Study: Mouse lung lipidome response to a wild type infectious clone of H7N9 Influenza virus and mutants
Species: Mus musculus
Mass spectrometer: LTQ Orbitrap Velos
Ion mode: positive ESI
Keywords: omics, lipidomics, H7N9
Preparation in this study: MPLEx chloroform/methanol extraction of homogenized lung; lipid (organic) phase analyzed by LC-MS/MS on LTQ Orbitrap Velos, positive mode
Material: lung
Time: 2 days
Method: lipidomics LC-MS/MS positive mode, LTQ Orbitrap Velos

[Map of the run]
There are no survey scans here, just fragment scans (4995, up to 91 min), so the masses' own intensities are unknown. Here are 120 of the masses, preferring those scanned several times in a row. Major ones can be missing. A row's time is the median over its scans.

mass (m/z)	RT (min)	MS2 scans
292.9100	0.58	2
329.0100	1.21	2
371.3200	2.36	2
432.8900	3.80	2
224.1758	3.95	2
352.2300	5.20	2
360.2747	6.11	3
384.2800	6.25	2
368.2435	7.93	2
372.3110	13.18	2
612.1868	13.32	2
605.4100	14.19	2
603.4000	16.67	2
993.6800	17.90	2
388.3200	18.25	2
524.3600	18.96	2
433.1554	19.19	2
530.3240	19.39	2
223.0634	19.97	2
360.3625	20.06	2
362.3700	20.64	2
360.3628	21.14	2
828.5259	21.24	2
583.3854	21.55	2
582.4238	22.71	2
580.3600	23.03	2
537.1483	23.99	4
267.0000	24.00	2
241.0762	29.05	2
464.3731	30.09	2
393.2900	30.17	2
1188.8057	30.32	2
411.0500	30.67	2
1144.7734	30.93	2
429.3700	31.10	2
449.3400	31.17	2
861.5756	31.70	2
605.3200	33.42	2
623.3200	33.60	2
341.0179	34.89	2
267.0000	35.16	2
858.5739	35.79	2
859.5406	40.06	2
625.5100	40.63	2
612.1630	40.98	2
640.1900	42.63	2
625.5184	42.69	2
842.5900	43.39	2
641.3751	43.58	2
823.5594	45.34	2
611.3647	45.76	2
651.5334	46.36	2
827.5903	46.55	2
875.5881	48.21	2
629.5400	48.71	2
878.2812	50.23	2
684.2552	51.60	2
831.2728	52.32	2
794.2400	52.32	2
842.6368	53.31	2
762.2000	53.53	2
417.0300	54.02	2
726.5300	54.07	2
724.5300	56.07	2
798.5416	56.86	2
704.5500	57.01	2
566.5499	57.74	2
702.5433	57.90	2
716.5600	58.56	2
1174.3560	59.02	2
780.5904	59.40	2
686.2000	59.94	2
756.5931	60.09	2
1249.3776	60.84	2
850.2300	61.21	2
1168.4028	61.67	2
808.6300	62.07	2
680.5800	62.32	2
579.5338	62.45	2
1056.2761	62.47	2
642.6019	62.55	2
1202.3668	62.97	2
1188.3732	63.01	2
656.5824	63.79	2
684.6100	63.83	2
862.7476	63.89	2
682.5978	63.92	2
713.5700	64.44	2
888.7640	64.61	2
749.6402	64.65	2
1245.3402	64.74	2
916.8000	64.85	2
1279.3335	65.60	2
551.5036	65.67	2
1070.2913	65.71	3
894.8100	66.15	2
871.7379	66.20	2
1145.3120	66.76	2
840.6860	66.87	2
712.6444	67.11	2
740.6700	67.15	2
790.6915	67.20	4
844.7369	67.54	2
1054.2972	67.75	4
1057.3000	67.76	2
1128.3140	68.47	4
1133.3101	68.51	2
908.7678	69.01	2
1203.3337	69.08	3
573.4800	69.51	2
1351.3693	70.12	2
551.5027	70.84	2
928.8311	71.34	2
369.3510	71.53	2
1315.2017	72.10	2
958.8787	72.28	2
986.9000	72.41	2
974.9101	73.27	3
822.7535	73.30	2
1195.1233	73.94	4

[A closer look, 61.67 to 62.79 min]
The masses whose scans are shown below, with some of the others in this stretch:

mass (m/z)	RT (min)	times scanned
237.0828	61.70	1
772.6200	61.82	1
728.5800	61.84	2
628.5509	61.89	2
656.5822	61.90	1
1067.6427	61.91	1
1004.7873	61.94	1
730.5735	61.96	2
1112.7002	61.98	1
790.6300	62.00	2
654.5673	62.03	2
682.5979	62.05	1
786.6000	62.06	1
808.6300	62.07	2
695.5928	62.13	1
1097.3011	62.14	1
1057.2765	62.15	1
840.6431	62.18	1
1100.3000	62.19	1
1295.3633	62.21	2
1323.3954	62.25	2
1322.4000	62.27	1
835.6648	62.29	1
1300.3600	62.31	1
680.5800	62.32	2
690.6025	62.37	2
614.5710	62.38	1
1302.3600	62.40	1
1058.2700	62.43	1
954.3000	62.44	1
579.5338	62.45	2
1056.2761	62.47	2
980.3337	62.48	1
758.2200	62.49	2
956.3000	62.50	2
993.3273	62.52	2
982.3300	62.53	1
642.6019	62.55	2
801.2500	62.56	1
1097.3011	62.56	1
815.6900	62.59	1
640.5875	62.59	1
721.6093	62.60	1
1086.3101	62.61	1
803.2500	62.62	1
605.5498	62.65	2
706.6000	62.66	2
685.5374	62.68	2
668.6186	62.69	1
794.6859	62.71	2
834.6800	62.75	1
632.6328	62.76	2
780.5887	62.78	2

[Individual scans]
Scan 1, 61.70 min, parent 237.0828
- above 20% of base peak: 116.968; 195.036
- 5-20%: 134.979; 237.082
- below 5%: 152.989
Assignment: Likely inorganic or metal-containing ion. Estimated probability 0.93.

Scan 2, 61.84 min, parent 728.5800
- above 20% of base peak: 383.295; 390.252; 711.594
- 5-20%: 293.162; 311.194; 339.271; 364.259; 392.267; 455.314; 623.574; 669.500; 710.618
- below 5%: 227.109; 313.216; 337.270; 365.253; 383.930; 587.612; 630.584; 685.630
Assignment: The ion is C45H78NO6+. A better scan would help confirm this.

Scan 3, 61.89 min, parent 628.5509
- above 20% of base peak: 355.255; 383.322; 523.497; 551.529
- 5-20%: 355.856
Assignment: Ion formula probably C37H74NO6+.

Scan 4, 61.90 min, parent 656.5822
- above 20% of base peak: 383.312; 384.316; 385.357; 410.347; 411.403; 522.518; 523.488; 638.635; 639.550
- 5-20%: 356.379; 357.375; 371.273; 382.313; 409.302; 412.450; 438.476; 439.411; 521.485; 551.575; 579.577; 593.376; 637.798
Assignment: Ion formula probably C39H78NO6+.

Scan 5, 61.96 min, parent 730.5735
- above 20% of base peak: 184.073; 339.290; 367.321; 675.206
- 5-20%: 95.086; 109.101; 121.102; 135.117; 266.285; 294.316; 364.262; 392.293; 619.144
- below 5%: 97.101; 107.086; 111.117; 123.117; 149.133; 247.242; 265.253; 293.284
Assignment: The ion is C41H81NO7P+. Estimated probability 0.99. Class: Glycerophospholipids.
Peaks:
95.086 C7H11+
97.101 C7H13+
109.101 C8H13+
121.102 C9H13+
135.117 C10H15+
184.073 C5H15NO4P+
266.285 C18H36N+
294.316 C20H40N+
339.290 C21H39O3+
364.262 C18H39NO4P+
367.321 C23H43O3+
392.293 C20H43NO4P+

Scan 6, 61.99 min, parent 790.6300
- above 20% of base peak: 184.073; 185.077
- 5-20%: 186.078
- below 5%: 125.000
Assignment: Fragments are those of a phosphatidylcholine. Mass fits PC 36:0, C44H88NO8P, as [M+H]+. Only the total of carbons and double bonds is known.
Peaks:
125.000 C2H6O4P+
184.073 C5H15NO4P+

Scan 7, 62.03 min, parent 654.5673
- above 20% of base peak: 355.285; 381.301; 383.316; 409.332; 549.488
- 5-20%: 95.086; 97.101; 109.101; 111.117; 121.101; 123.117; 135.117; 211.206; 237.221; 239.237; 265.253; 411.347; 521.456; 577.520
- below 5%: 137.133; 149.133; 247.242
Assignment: Level 3: TG 36:1 | C39H72O6 | [M+NH4]+.
Peaks:
95.086 C7H11+
97.101 C7H13+
109.101 C8H13+
111.117 C8H15+
121.101 C9H13+
123.117 C9H15+
135.117 C10H15+
149.133 C11H17+
211.206 C14H27O+
237.221 C16H29O+
239.237 C16H31O+
265.253 C18H33O+
355.285 C21H39O4+
381.301 C23H41O4+
383.316 C23H43O4+
409.332 C25H45O4+
411.347 C25H47O4+
521.456 C33H61O4+
549.488 C35H65O4+
577.520 C37H69O4+ (C2H7NO2 lost)

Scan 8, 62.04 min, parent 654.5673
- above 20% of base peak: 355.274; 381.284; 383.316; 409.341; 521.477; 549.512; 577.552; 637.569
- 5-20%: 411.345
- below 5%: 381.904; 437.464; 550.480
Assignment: The ion is C39H76NO6+. A better scan would help confirm this.

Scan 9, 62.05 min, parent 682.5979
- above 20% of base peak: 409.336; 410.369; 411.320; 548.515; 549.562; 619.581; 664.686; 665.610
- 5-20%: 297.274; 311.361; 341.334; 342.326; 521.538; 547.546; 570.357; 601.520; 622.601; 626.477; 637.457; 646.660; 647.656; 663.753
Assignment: Ion formula probably C41H80NO6+.

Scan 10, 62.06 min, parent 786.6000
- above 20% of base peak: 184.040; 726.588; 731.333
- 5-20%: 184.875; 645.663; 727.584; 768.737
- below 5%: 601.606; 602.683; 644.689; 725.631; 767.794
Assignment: Ion formula probably C44H85NO8P+. Estimated probability 0.73. Class: Glycerophospholipids.
Peaks:
184.040 C11H6NO2+

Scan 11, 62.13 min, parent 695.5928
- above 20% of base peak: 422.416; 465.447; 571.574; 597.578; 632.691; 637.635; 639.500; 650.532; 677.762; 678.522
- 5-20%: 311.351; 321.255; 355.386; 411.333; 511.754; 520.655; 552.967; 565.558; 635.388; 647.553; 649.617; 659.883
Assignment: Likely inorganic or metal-containing ion. Estimated probability 0.65.

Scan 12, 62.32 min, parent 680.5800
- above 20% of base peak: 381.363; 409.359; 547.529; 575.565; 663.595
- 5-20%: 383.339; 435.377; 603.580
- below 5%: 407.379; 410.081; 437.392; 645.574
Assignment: The ion is C41H78NO6+. A better scan would help confirm this.

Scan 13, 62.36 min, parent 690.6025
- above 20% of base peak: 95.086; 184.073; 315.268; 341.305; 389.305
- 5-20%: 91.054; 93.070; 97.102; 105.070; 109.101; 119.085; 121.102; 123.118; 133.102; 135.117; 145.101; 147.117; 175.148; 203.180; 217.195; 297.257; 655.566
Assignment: The fragments point to diacylglycerol: DG 18:0_22:4, C43H76O5, [M+NH4]+.
Peaks:
91.054 C7H7+
93.070 C7H9+
95.086 C7H11+
97.102 C7H13+
105.070 C8H9+
109.101 C8H13+
119.085 C9H11+
121.102 C9H13+
123.118 C9H15+
133.102 C10H13+
135.117 C10H15+
145.101 C11H13+
147.117 C11H15+
175.148 C13H19+
203.180 C15H23+
217.195 C16H25+
297.257 C22H33+
315.268 C22H35O+
341.305 C21H41O3+
389.305 C25H41O3+
655.566 C43H75O4+ (H2O + NH3 lost)

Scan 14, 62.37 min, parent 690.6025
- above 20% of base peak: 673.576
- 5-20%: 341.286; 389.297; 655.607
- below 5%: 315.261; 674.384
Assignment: Ion formula probably C43H80NO5+.
Peaks:
341.286 C24H37O+
673.576 C43H77O5+ (NH3 lost)

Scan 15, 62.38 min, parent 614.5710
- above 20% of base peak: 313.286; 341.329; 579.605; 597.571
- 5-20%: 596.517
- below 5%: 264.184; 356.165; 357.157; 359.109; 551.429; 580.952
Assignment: Ion formula probably C37H76NO5+. A better scan would help confirm this.

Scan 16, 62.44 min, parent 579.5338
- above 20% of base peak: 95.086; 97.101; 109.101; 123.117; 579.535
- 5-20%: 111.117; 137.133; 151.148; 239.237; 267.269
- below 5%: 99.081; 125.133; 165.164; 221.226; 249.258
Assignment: The ion is C37H71O4+. Estimated probability 1.00. Class: Glycerolipids.
Peaks:
95.086 C7H11+
97.101 C7H13+
109.101 C8H13+
111.117 C8H15+
123.117 C9H15+
125.133 C9H17+
137.133 C10H17+
151.148 C11H19+
165.164 C12H21+
221.226 C16H29+
239.237 C16H31O+
267.269 C18H35O+
579.535 C37H71O4+ precursor

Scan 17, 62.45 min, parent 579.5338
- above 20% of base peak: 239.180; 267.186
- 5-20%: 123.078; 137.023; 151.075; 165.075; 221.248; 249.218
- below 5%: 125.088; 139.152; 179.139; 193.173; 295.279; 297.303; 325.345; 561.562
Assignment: The ion is C37H71O4+. A better scan would help confirm this.

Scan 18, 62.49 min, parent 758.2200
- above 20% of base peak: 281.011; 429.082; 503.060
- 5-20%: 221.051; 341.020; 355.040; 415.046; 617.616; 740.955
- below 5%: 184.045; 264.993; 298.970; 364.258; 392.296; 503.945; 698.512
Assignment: Likely siloxane background ion. A better scan would help confirm this. Estimated probability 0.93.

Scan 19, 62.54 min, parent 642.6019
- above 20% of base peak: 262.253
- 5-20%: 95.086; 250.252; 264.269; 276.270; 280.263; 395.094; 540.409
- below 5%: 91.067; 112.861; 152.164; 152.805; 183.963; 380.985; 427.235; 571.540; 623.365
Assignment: Ion formula probably C39H80NO5+. A better scan would help confirm this. Estimated probability 0.70.
Peaks:
95.086 C7H11+
262.253 C18H32N+
264.269 C18H34N+
276.270 C19H34N+
280.263 C18H34NO+

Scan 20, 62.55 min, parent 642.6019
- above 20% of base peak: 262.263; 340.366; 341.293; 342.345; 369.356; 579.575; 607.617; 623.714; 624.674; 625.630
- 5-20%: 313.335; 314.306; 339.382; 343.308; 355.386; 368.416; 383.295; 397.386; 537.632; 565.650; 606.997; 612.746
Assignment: Ion formula probably C39H80NO5+. Some main peaks are unassigned, so the spectrum may be mixed.

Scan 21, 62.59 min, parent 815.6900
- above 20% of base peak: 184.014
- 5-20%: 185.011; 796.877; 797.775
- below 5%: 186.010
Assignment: Ion formula probably C47H94N2O6P+. The selected precursor is its M+2 isotope peak. Estimated probability 0.63.

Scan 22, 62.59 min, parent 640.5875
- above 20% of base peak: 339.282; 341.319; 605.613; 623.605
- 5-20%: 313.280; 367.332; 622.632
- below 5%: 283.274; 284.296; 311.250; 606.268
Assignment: Ion formula probably C39H78NO5+. Some main peaks are unassigned, so the spectrum may be mixed.

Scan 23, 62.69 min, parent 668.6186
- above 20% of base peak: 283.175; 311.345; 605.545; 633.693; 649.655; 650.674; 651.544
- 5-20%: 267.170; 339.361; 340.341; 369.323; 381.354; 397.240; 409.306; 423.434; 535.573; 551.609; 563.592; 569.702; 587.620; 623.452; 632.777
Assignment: Ion formula probably C41H82NO5+. Some main peaks are unassigned, so the spectrum may be mixed.

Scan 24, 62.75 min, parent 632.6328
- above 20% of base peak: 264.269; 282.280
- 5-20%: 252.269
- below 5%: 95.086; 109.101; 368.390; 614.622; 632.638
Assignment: The fragments point to ceramide: Cer 18:1;O2/24:0, C42H83NO3, [M+H-H2O]+. Double-bond positions are not determined.
Peaks:
252.269 C17H34N+
264.269 C18H34N+
282.280 C18H36NO+
632.638 C42H82NO2+ precursor

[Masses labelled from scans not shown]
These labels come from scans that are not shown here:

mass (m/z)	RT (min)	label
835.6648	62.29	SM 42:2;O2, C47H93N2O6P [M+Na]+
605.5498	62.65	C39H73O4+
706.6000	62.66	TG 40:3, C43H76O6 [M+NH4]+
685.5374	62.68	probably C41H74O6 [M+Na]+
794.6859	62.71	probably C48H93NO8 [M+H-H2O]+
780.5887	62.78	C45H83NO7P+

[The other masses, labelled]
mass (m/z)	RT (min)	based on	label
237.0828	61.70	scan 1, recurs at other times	probably an inorganic or metal-containing ion (perhaps background, or a peak's tail)
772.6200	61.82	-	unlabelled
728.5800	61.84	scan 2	probably C45H78NO6+
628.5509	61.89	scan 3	tentatively C37H74NO6+
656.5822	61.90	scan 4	tentatively C39H78NO6+
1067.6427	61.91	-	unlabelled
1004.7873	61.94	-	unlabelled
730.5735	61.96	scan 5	C41H81NO7P+
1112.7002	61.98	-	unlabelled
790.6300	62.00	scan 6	PC 36:0, C44H88NO8P [M+H]+
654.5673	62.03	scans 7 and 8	TG 36:1, C39H72O6 [M+NH4]+
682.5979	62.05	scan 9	tentatively C41H80NO6+
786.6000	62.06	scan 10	tentatively C44H85NO8P+
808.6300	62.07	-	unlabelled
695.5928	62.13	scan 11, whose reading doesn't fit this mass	unlabelled
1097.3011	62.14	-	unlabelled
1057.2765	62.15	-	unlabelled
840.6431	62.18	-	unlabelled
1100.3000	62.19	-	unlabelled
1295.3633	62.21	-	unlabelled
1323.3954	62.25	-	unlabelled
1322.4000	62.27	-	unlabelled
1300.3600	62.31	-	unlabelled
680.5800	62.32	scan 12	probably C41H78NO6+
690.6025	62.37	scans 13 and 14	DG 18:0_22:4, C43H76O5 [M+NH4]+
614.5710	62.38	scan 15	tentatively C37H76NO5+
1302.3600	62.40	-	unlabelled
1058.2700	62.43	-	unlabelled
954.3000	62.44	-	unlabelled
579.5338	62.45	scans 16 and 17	C37H71O4+
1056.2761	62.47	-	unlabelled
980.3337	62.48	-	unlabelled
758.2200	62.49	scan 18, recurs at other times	probably a siloxane background ion (perhaps background, or a peak's tail)
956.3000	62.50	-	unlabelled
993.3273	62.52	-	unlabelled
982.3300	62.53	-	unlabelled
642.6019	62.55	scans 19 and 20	tentatively C39H80NO5+
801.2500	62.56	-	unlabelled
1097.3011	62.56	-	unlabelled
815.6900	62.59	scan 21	perhaps an isotope peak of C47H94N2O6P+
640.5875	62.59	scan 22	tentatively C39H78NO5+ (the spectrum may be mixed)
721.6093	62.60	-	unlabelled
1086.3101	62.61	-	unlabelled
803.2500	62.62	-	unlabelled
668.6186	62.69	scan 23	tentatively C41H82NO5+ (the spectrum may be mixed)
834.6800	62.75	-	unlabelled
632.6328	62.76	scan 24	Cer 18:1;O2/24:0, C42H83NO3 [M+H-H2O]+